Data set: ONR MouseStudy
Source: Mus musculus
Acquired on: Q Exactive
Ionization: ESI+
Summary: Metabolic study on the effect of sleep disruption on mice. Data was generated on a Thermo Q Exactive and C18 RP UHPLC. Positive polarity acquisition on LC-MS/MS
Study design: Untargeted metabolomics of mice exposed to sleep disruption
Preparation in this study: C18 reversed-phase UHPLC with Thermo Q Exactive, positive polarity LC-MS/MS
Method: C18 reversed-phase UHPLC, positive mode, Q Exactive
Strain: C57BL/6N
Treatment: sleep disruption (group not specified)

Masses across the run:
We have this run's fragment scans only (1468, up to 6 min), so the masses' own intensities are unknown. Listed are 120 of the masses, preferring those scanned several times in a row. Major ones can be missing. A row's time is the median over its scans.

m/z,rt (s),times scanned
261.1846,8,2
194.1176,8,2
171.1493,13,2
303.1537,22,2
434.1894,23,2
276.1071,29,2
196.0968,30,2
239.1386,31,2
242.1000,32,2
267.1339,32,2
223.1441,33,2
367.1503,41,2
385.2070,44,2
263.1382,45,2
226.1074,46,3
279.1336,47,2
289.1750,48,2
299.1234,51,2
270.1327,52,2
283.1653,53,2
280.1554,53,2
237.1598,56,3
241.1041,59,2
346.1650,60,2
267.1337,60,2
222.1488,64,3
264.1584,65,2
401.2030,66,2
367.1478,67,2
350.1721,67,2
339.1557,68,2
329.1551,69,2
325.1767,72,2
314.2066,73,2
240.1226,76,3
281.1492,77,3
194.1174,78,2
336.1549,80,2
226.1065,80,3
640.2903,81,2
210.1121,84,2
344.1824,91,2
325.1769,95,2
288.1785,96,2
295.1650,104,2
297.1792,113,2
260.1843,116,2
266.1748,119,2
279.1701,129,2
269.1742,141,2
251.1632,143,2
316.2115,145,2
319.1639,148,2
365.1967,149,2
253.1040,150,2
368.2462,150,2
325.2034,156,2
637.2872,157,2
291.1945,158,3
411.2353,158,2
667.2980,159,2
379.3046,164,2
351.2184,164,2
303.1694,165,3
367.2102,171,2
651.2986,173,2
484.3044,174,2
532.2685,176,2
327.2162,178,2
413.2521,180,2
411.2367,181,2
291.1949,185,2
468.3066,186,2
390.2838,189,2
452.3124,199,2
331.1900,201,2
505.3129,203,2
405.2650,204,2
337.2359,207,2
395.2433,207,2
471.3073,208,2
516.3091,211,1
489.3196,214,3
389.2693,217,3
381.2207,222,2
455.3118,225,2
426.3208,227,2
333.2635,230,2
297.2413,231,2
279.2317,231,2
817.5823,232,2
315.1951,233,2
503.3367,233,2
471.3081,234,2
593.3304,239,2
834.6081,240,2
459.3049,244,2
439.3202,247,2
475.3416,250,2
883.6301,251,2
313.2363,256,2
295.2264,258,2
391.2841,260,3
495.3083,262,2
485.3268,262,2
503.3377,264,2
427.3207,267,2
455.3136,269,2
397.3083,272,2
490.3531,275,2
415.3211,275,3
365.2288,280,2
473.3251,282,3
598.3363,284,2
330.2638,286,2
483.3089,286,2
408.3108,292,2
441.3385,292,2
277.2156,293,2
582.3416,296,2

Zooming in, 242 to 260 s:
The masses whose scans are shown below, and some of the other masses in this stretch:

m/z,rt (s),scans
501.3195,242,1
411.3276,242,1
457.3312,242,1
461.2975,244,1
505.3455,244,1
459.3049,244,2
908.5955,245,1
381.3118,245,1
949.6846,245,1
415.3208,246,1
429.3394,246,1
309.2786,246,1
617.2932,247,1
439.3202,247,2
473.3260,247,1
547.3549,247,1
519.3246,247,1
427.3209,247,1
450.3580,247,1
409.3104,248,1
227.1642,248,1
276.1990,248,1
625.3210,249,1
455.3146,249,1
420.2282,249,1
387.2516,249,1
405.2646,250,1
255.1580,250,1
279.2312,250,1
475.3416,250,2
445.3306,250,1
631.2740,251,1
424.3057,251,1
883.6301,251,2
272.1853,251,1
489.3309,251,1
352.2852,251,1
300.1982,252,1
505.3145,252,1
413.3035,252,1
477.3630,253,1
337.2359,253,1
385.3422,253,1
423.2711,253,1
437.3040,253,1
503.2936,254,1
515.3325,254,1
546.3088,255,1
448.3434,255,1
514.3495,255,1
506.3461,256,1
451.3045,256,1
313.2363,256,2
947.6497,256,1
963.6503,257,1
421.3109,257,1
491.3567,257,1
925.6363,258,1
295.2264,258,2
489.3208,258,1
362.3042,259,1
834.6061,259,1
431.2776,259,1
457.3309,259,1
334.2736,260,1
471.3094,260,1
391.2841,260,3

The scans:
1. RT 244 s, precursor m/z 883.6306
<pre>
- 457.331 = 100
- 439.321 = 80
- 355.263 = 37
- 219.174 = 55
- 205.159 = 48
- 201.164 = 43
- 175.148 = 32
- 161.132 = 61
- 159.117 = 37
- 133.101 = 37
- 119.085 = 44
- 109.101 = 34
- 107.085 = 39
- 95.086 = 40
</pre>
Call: Low-mass fragments fit 161.132 C12H17+, 159.117 C12H15+, 119.085 C9H11+, 109.101 C8H13+, 107.085 C8H11+, 95.086 C7H11+.

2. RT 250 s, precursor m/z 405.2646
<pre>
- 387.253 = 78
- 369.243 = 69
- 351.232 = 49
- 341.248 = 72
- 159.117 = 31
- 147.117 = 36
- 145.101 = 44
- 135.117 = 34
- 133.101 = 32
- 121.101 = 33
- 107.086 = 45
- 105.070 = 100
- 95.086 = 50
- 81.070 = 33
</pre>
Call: Composition C24H37O5+; not identified further. Estimated probability 1.00. Likely class: Steroids and steroid derivatives.
Assigned peaks:
  81.070 C6H9+
  95.086 C7H11+
  105.070 C8H9+
  107.086 C8H11+
  135.117 C10H15+
  145.101 C11H13+
  147.117 C11H15+
  159.117 C12H15+
  341.248 C23H33O2+ loss of CH2O2 + H2O
  351.232 C24H31O2+ loss of 3 H2O
  369.243 C24H33O3+ loss of 2 H2O
  387.253 C24H35O4+ loss of H2O

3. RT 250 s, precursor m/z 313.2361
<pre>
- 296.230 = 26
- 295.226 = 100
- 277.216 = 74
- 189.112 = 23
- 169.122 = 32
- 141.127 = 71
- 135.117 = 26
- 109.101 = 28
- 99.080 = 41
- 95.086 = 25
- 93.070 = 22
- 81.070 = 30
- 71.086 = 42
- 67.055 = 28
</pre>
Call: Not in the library, but it fragments like FA 18:2;O offset by +15.9949 = +O. So [M+H]+ of C18H32O4. The formula is firmer than the structure.
Assigned peaks:
  67.055 C5H7+
  71.086 C5H11+
  81.070 C6H9+
  93.070 C7H9+
  95.086 C7H11+
  99.080 C6H11O+
  109.101 C8H13+
  135.117 C10H15+
  169.122 C10H17O2+
  277.216 C18H29O2+ loss of 2 H2O
  295.226 C18H31O3+ loss of H2O

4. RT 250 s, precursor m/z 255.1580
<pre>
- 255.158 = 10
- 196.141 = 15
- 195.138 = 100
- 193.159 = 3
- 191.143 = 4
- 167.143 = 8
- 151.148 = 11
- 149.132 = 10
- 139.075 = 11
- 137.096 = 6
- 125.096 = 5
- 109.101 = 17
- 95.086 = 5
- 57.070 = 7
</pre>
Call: Composition C14H23O4+; not identified further. Estimated probability 0.99.
Assigned peaks:
  57.070 C4H9+
  95.086 C7H11+
  109.101 C8H13+
  125.096 C8H13O+
  137.096 C9H13O+
  139.075 C8H11O2+
  149.132 C11H17+
  151.148 C11H19+
  167.143 C11H19O+ loss of C3H4O3
  191.143 C13H19O+ loss of CH2O2 + H2O
  195.138 C12H19O2+ loss of C2H4O2
  255.158 C14H23O4+ (precursor)

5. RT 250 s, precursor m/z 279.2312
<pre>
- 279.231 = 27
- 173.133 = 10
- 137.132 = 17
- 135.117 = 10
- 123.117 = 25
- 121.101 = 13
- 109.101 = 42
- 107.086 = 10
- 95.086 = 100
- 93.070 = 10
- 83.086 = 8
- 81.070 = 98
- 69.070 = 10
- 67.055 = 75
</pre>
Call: Composition C18H31O2+; not identified further. Estimated probability 1.00. Likely class: Fatty Acyls.
Assigned peaks:
  67.055 C5H7+
  69.070 C5H9+
  81.070 C6H9+
  83.086 C6H11+
  93.070 C7H9+
  95.086 C7H11+
  107.086 C8H11+
  109.101 C8H13+
  123.117 C9H15+
  135.117 C10H15+
  137.132 C10H17+
  279.231 C18H31O2+ (precursor)

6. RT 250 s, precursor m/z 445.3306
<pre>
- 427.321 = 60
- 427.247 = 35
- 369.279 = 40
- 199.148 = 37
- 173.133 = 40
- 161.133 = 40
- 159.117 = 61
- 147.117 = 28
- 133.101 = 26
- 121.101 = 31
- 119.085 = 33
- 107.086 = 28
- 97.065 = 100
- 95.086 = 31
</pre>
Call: C28H45O4+; most likely C28H44O4 as [M+H]+. No structure assigned. Estimated probability 0.75.
Assigned peaks:
  95.086 C7H11+
  97.065 C6H9O+
  107.086 C8H11+
  119.085 C9H11+
  147.117 C11H15+
  159.117 C12H15+
  161.133 C12H17+
  173.133 C13H17+
  199.148 C15H19+
  369.279 C25H37O2+ loss of C3H8O2
  427.321 C28H43O3+ loss of H2O

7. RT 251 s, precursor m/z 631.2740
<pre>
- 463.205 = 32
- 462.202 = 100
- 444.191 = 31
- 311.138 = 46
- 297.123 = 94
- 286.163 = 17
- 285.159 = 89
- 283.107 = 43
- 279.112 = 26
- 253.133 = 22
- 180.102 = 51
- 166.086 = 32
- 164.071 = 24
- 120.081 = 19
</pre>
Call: Low-mass fragments fit 120.081 C8H10N+.

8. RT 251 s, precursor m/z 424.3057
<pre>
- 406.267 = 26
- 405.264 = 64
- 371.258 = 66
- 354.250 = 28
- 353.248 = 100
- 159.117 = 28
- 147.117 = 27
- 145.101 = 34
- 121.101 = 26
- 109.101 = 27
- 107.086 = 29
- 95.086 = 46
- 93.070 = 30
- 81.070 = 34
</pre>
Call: C24H42NO5+; most likely C24H38O5 as [M+NH4]+. No structure assigned. Estimated probability 1.00.
Assigned peaks:
  81.070 C6H9+
  93.070 C7H9+
  95.086 C7H11+
  107.086 C8H11+
  109.101 C8H13+
  145.101 C11H13+
  147.117 C11H15+
  159.117 C12H15+
  353.248 C24H33O2+
  371.258 C24H35O3+ loss of 2 H2O + NH3
Structure candidates for C24H38O5 [M+NH4]+, most likely first:
  3-Dehydrocholic acid, CC(CCC(=O)O)C1CCC2C3C(O)CC4CC(=O)CCC4(C)C3CC(O)C12C, p=0.14
  CC(CCC(=O)O)C1CCC2C3CCC4CC(O)CC(=O)C4(C)C3CC(O)C12C, p=0.04
  CC(CCC(=O)O)C1CCC2C3CCC4CC(O)CCC4(C)C3CC(=O)OC12C, p=0.03
  none of these, p=0.79

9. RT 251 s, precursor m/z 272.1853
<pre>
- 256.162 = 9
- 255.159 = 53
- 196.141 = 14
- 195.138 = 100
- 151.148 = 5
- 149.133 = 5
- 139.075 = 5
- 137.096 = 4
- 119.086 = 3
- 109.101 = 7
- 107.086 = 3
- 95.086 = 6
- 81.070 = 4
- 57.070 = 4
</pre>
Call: Composition C14H26NO4+; not identified further. Estimated probability 1.00.
Assigned peaks:
  95.086 C7H11+
  109.101 C8H13+
  139.075 C8H11O2+
  149.133 C11H17+
  151.148 C11H19+
  195.138 C12H19O2+ loss of C2H7NO2
  255.159 C14H23O4+ loss of NH3

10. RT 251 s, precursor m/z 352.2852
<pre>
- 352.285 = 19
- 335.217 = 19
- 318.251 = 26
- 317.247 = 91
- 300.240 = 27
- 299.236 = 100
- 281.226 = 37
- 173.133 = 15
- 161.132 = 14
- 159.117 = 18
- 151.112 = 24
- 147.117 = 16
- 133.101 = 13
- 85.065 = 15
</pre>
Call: C21H38NO3+; most likely C21H34O3 as [M+NH4]+. No structure assigned. Estimated probability 0.93. Likely class: Steroids and steroid derivatives.
Assigned peaks:
  85.065 C5H9O+
  147.117 C11H15+
  151.112 C10H15O+
  159.117 C12H15+
  161.132 C12H17+
  173.133 C13H17+
  281.226 C21H29+
  299.236 C21H31O+ loss of 2 H2O + NH3
  317.247 C21H33O2+ loss of H2O + NH3
  352.285 C21H38NO3+ (precursor)
Structure candidates for C21H34O3 [M+NH4]+, most likely first:
  5alpha-pregnan-3alpha,11beta-diol-20-one, CC(=O)C1CCC2C3CCC4CC(O)CCC4(C)C3C(O)CC12C, p=0.14
  CC(=O)C1CCC2C3CC(O)C4CC(O)CCC4(C)C3CCC12C, p=0.10
  3alpha,12alpha-Dihydroxy-5beta-pregnan-20-one, CC(=O)C1CCC2C3CCC4CC(O)CCC4(C)C3CC(O)C12C, p=0.04
  CC(=O)C1(O)CCC2C3CCC4CC(O)CCC4(C)C3CCC21C, p=0.04
  none of these, p=0.68

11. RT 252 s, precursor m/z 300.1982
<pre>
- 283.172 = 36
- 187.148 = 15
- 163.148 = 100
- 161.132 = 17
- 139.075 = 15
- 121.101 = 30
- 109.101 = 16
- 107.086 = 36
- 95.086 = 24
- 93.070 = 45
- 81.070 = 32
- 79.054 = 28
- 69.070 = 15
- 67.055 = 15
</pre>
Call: Composition C16H30NO2S+; not identified further. Estimated probability 0.93.
Assigned peaks:
  67.055 C5H7+
  69.070 C5H9+
  79.054 C6H7+
  81.070 C6H9+
  93.070 C7H9+
  95.086 C7H11+
  107.086 C8H11+
  109.101 C8H13+
  139.075 C8H11O2+
  161.132 C12H17+
  163.148 C12H19+
  187.148 C14H19+
  283.172 C16H27O2S+ loss of NH3

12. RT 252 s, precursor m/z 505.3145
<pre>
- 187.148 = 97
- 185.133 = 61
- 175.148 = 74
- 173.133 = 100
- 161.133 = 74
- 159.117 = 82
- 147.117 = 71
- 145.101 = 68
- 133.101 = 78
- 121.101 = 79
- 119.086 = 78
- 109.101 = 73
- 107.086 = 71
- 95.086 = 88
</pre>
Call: Low-mass fragments fit 173.133 C13H17+, 161.133 C12H17+, 159.117 C12H15+, 147.117 C11H15+, 145.101 C11H13+, 119.086 C9H11+, 109.101 C8H13+, 107.086 C8H11+, 95.086 C7H11+.

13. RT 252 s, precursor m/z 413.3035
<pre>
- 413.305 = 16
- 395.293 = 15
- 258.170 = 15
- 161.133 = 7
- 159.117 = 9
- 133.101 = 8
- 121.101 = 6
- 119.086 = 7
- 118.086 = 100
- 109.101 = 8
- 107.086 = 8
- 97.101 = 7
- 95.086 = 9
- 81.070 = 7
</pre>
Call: Composition C27H41O3+; not identified further. Some main peaks are unassigned, so the spectrum may be mixed.

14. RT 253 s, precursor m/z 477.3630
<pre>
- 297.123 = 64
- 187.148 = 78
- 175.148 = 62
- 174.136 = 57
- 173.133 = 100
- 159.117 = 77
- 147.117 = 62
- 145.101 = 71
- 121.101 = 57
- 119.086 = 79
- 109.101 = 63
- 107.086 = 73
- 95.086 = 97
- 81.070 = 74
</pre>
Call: Best ion formula, uncertain: C26H50N2NaO4+. This ion alone may not settle the call. Estimated probability 0.60.
Assigned peaks:
  81.070 C6H9+
  95.086 C7H11+
  107.086 C8H11+
  109.101 C8H13+
  119.086 C9H11+
  145.101 C11H13+
  147.117 C11H15+
  159.117 C12H15+
  173.133 C13H17+
  175.148 C13H19+
  187.148 C14H19+

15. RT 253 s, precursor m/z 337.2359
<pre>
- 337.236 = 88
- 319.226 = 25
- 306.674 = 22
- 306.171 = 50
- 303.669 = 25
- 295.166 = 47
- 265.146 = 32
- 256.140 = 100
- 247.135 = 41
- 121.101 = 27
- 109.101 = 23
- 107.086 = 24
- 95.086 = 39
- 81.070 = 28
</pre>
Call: Composition C18H34NaO4+; not identified further. This scan alone may not settle the call.

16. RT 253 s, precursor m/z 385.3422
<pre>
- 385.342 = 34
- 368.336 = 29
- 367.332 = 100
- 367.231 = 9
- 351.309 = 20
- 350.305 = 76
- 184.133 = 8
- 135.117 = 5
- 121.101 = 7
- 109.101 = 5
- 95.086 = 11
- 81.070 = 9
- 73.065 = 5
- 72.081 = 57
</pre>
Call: C22H45N2O3+; most likely C22H44N2O3 as [M+H]+. No structure assigned. Estimated probability 0.97.
Assigned peaks:
  72.081 C4H10N+
  73.065 C4H9O+
  81.070 C6H9+
  95.086 C7H11+
  109.101 C8H13+
  135.117 C10H15+
  184.133 C10H18NO2+
  350.305 C22H40NO2+ loss of H2O + NH3
  367.332 C22H43N2O2+ loss of H2O
  385.342 C22H45N2O3+ (precursor)

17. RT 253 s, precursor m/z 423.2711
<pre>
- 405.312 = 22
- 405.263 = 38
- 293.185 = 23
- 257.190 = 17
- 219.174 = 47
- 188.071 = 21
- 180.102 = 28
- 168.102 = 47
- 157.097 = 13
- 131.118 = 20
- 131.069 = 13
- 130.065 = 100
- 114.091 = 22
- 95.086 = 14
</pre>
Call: Best ion formula, uncertain: C24H39O6+. This scan alone may not settle the call. Some main peaks are unassigned, so the spectrum may be mixed.

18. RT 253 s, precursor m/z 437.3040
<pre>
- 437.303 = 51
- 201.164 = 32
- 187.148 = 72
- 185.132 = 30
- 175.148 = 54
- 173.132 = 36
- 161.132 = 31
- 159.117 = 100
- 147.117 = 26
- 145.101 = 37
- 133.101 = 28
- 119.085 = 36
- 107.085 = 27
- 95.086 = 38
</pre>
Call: Composition C29H41O3+; not identified further. Estimated probability 1.00.
Assigned peaks:
  95.086 C7H11+
  107.085 C8H11+
  119.085 C9H11+
  145.101 C11H13+
  147.117 C11H15+
  159.117 C12H15+
  161.132 C12H17+
  173.132 C13H17+
  175.148 C13H19+
  185.132 C14H17+
  187.148 C14H19+
  201.164 C15H21+
  437.303 C29H41O3+ (precursor)

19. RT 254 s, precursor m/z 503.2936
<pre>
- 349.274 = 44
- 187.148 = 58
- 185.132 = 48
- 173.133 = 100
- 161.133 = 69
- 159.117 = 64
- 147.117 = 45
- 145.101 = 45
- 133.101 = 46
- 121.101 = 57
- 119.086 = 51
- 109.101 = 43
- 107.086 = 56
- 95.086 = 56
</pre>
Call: Ranked ion formulas (unconfirmed): C28H43N2O4S+, score 0.31. Low-mass fragments fit 173.133 C13H17+, 161.133 C12H17+, 159.117 C12H15+, 147.117 C11H15+, 145.101 C11H13+, 119.086 C9H11+, 109.101 C8H13+, 107.086 C8H11+, 95.086 C7H11+.

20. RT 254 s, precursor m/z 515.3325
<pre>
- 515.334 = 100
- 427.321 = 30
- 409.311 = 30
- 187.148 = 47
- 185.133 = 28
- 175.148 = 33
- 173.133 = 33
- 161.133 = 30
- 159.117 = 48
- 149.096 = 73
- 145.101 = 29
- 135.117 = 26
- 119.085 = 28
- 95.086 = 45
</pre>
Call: Ranked ion formulas (unconfirmed): C29H48NaO6+, score 0.19. Low-mass fragments fit 173.133 C13H17+, 161.133 C12H17+, 159.117 C12H15+, 149.096 C10H13O+, 145.101 C11H13+, 135.117 C10H15+, 119.085 C9H11+, 95.086 C7H11+.

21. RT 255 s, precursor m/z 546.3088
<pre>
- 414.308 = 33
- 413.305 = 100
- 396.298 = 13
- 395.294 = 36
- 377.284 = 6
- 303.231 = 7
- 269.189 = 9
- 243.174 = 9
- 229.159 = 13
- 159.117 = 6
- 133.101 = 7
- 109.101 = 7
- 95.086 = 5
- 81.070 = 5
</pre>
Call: Best ion formula, uncertain: C27H48NO8S+.

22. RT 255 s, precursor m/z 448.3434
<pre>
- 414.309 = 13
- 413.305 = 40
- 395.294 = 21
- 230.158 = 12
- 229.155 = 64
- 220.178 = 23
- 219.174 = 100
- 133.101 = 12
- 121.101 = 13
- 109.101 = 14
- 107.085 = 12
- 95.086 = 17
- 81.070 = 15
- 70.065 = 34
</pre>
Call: Best ion formula, uncertain: C27H46NO4+. This scan alone may not settle the call. Estimated probability 0.78.
Assigned peaks:
  81.070 C6H9+
  95.086 C7H11+
  107.085 C8H11+
  109.101 C8H13+
  219.174 C15H23O+
  395.294 C27H39O2+ loss of 2 H2O + NH3
  413.305 C27H41O3+ loss of H2O + NH3

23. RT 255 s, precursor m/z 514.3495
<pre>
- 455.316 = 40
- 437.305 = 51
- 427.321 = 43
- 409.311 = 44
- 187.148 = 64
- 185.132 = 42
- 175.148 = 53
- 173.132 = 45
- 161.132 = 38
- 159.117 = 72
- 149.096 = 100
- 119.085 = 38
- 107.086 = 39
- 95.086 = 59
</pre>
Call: Best ion formula, uncertain: C31H48NO5+. This ion alone may not settle the call. Estimated probability 0.55.
Assigned peaks:
  95.086 C7H11+
  107.086 C8H11+
  119.085 C9H11+
  149.096 C10H13O+
  159.117 C12H15+
  161.132 C12H17+
  173.132 C13H17+
  175.148 C13H19+
  185.132 C14H17+
  187.148 C14H19+
  409.311 C28H41O2+
  427.321 C28H43O3+ loss of C3H5NO2
  437.305 C29H41O3+ loss of C2H7NO2
  455.316 C29H43O4+ loss of C2H5NO

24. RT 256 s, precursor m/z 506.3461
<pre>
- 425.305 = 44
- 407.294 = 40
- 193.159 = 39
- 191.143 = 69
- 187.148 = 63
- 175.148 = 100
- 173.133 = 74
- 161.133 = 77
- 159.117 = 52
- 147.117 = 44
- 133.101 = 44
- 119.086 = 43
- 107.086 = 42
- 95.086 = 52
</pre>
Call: Composition C29H48NO6+; not identified further. Estimated probability 0.92.
Assigned peaks:
  95.086 C7H11+
  107.086 C8H11+
  119.086 C9H11+
  147.117 C11H15+
  159.117 C12H15+
  161.133 C12H17+
  173.133 C13H17+
  175.148 C13H19+
  187.148 C14H19+
  191.143 C13H19O+
  193.159 C13H21O+
  407.294 C28H39O2+
  425.305 C28H41O3+

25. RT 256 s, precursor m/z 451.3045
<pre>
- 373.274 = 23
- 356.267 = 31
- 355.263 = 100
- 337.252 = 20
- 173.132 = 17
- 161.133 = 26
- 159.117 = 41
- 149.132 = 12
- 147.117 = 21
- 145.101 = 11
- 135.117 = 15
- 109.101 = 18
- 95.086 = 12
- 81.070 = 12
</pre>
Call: C26H43O6+; most likely C26H42O6 as [M+H]+. No structure assigned. Estimated probability 0.96. Likely class: Steroids and steroid derivatives.
Assigned peaks:
  81.070 C6H9+
  95.086 C7H11+
  109.101 C8H13+
  135.117 C10H15+
  145.101 C11H13+
  147.117 C11H15+
  149.132 C11H17+
  159.117 C12H15+
  161.133 C12H17+
  173.132 C13H17+
  337.252 C24H33O+
  355.263 C24H35O2+
  373.274 C24H37O3+ loss of C2H6O3

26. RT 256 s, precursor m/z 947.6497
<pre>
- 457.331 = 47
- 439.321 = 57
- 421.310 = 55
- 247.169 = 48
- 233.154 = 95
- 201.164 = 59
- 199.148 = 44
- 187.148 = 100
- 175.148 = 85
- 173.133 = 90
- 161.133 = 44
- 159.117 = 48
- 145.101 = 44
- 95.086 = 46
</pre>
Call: Low-mass fragments fit 173.133 C13H17+, 161.133 C12H17+, 159.117 C12H15+, 145.101 C11H13+, 95.086 C7H11+.

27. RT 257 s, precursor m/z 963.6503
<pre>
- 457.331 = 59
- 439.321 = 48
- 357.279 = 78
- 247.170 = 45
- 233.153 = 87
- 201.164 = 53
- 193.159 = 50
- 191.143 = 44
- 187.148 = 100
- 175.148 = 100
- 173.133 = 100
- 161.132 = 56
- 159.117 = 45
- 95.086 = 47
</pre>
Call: C54H95N2O8S2+; most likely C27H47NO4S as [2M+H]+. No structure assigned. Estimated probability 0.88. Likely class: Steroids and steroid derivatives. This ion alone may not settle the call.
Assigned peaks:
  95.086 C7H11+
  159.117 C12H15+
  161.132 C12H17+
  173.133 C13H17+
  175.148 C13H19+
  187.148 C14H19+
  191.143 C13H19O+
  193.159 C13H21O+
  201.164 C15H21+
  233.153 C15H21O2+
  247.170 C16H23O2+
  357.279 C24H37O2+

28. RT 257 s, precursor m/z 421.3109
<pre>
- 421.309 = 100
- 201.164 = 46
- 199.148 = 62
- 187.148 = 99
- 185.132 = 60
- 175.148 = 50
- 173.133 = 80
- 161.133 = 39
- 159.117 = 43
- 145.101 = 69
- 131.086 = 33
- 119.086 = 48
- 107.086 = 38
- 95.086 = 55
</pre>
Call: Composition C29H41O2+; not identified further. Estimated probability 1.00.
Assigned peaks:
  95.086 C7H11+
  107.086 C8H11+
  119.086 C9H11+
  131.086 C10H11+
  145.101 C11H13+
  159.117 C12H15+
  161.133 C12H17+
  173.133 C13H17+
  175.148 C13H19+
  185.132 C14H17+
  187.148 C14H19+
  199.148 C15H19+
  201.164 C15H21+
  421.309 C29H41O2+ (precursor)

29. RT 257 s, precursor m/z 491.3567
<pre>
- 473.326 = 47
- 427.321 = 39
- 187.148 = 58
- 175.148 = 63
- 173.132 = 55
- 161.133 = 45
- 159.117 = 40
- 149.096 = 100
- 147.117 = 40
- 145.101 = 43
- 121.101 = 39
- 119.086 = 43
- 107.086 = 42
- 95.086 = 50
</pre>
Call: Ranked ion formulas (unconfirmed): C26H51O8+, score 0.74; C27H47N4O4+, score 0.21. Top candidate: [M+H]+ of C26H50O8. Under C26H51O8+: fragment formulas: 187.148 C14H19+, 175.148 C13H19+, 173.132 C13H17+, 161.133 C12H17+, 159.117 C12H15+, 149.096 C10H13O+, 147.117 C11H15+, 145.101 C11H13+, 119.086 C9H11+, 107.086 C8H11+, 95.086 C7H11+.

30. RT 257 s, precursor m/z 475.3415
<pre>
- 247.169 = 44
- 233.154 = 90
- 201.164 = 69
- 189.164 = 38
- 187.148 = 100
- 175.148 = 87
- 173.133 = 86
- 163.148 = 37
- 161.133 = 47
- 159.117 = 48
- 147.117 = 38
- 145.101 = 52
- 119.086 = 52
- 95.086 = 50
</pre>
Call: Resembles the [M+H]+ spectrum of ilexgeninA (CC1CCC2(C(=O)O)CCC3(C)C(=CCC4C5(C)CCC(O)C(C)(C(=O)O)C5CCC43C)C2C1(C)O, m/z 503.3367); the precursor differs by -CO. Ion C29H47O5+, neutral C29H46O5. The link is tentative.
Assigned peaks:
  95.086 C7H11+
  119.086 C9H11+
  145.101 C11H13+
  147.117 C11H15+
  159.117 C12H15+
  161.133 C12H17+
  163.148 C12H19+
  173.133 C13H17+
  175.148 C13H19+
  187.148 C14H19+
  189.164 C14H21+
  201.164 C15H21+
  247.169 C16H23O2+

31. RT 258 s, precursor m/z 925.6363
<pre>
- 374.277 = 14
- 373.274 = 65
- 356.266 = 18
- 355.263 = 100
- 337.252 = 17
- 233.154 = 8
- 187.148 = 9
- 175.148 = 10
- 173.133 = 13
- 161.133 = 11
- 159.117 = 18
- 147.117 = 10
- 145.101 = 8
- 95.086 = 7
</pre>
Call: Low-mass fragments fit 173.133 C13H17+, 161.133 C12H17+, 159.117 C12H15+, 147.117 C11H15+, 145.101 C11H13+, 95.086 C7H11+.

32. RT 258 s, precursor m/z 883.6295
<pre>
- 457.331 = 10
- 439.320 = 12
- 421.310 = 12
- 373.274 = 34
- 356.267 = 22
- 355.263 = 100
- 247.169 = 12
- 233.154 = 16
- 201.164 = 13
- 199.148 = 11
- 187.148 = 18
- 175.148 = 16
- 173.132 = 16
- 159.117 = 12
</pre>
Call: A weak lead: CAR 17:2;O2, C24H43NO6, [2M+H]+. This ion alone may not settle the call. Estimated probability 0.71.
Assigned peaks:
  159.117 C12H15+
  173.132 C13H17+
  175.148 C13H19+
  187.148 C14H19+
  199.148 C15H19+
  201.164 C15H21+
  233.154 C15H21O2+
  247.169 C16H23O2+
  355.263 C24H35O2+
  373.274 C24H37O3+
  421.310 C29H41O2+
  439.320 C29H43O3+
  457.331 C29H45O4+

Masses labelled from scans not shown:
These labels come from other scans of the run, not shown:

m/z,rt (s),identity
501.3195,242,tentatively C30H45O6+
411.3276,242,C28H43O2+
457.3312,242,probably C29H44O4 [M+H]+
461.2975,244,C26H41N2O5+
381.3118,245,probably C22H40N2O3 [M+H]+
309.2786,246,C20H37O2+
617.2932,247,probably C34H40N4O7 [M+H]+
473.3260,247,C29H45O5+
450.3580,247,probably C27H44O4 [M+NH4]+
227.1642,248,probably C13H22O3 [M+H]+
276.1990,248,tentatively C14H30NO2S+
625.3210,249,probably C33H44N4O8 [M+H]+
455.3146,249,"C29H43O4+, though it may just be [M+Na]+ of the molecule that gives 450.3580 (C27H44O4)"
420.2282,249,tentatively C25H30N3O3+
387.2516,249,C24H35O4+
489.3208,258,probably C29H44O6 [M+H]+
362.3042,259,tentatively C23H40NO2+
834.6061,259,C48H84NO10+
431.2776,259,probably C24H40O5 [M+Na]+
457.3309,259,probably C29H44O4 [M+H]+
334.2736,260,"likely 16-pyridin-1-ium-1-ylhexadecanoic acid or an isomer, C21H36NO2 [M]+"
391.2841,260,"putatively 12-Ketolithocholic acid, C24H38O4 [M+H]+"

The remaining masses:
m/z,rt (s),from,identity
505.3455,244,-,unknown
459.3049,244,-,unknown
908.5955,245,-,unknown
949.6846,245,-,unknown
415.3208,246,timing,probably [M+H-H2O]+ of the molecule that gives 450.3580 (C27H44O4)
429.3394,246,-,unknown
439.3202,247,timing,probably [M+H-2H2O]+ of the molecule that gives 475.3416 (C29H46O5)
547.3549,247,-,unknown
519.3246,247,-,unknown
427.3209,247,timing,probably [M+H-H2O]+ of the molecule that gives 445.3306 (C28H44O4)
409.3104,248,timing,probably [M+H-2H2O]+ of the molecule that gives 445.3306 (C28H44O4)
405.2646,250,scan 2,C24H37O5+
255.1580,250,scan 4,C14H23O4+
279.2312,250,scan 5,C18H31O2+
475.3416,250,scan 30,probably C29H46O5 [M+H]+
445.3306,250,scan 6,probably C28H44O4 [M+H]+
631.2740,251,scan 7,unknown
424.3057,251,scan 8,probably C24H38O5 [M+NH4]+
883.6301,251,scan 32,"tentatively CAR 17:2;O2, C24H43NO6 [2M+H]+"
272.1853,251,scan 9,C14H26NO4+
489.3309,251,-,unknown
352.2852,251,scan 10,probably C21H34O3 [M+NH4]+
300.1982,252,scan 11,C16H30NO2S+
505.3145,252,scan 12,unknown
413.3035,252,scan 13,probably C27H41O3+ (the spectrum may be mixed)
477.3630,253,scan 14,tentatively C26H50N2NaO4+
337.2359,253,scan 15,probably C18H34NaO4+
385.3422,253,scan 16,probably C22H44N2O3 [M+H]+
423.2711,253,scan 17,tentatively C24H39O6+ (the spectrum may be mixed)
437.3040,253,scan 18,C29H41O3+
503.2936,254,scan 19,unknown
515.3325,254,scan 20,unknown
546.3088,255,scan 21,tentatively C27H48NO8S+
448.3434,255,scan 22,tentatively C27H46NO4+
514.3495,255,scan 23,tentatively C31H48NO5+
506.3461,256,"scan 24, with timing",probably [M+NH4]+ of the molecule that gives 489.3208 (C29H44O6)
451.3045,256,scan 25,probably C26H42O6 [M+H]+
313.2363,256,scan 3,probably C18H32O4 [M+H]+
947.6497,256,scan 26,unknown
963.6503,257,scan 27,probably C27H47NO4S [2M+H]+
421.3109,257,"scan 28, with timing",probably [M+H-2H2O]+ of the molecule that gives 457.3309 (C29H44O4)
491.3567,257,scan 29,unknown
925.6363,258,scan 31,unknown
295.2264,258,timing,probably [M+H-H2O]+ of the molecule that gives 313.2363 (C18H32O4)
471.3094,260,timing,probably [M+H-H2O]+ of the molecule that gives 489.3208 (C29H44O6)

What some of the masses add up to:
- At 247 s, 2 masses probably come from one molecule, C27H44O4: 450.3580 [M+NH4]+ and 415.3208 [M+H-H2O]+.
- At 250 s, 2 masses probably come from one molecule, C29H46O5: 475.3416 [M+H]+ and 439.3202 [M+H-2H2O]+.
- At 250 s, 3 masses probably come from one molecule, C28H44O4: 445.3306 [M+H]+, 427.3209 [M+H-H2O]+ and 409.3104 [M+H-2H2O]+.
- At 256 s, 2 masses probably come from one molecule, C18H32O4: 313.2363 [M+H]+ and 295.2264 [M+H-H2O]+.
- At 258 s, 3 masses probably come from one molecule, C29H44O6: 489.3208 [M+H]+, 506.3461 [M+NH4]+ and 471.3094 [M+H-H2O]+.
- At 259 s, 2 masses probably come from one molecule, C29H44O4: 457.3309 [M+H]+ and 421.3109 [M+H-2H2O]+.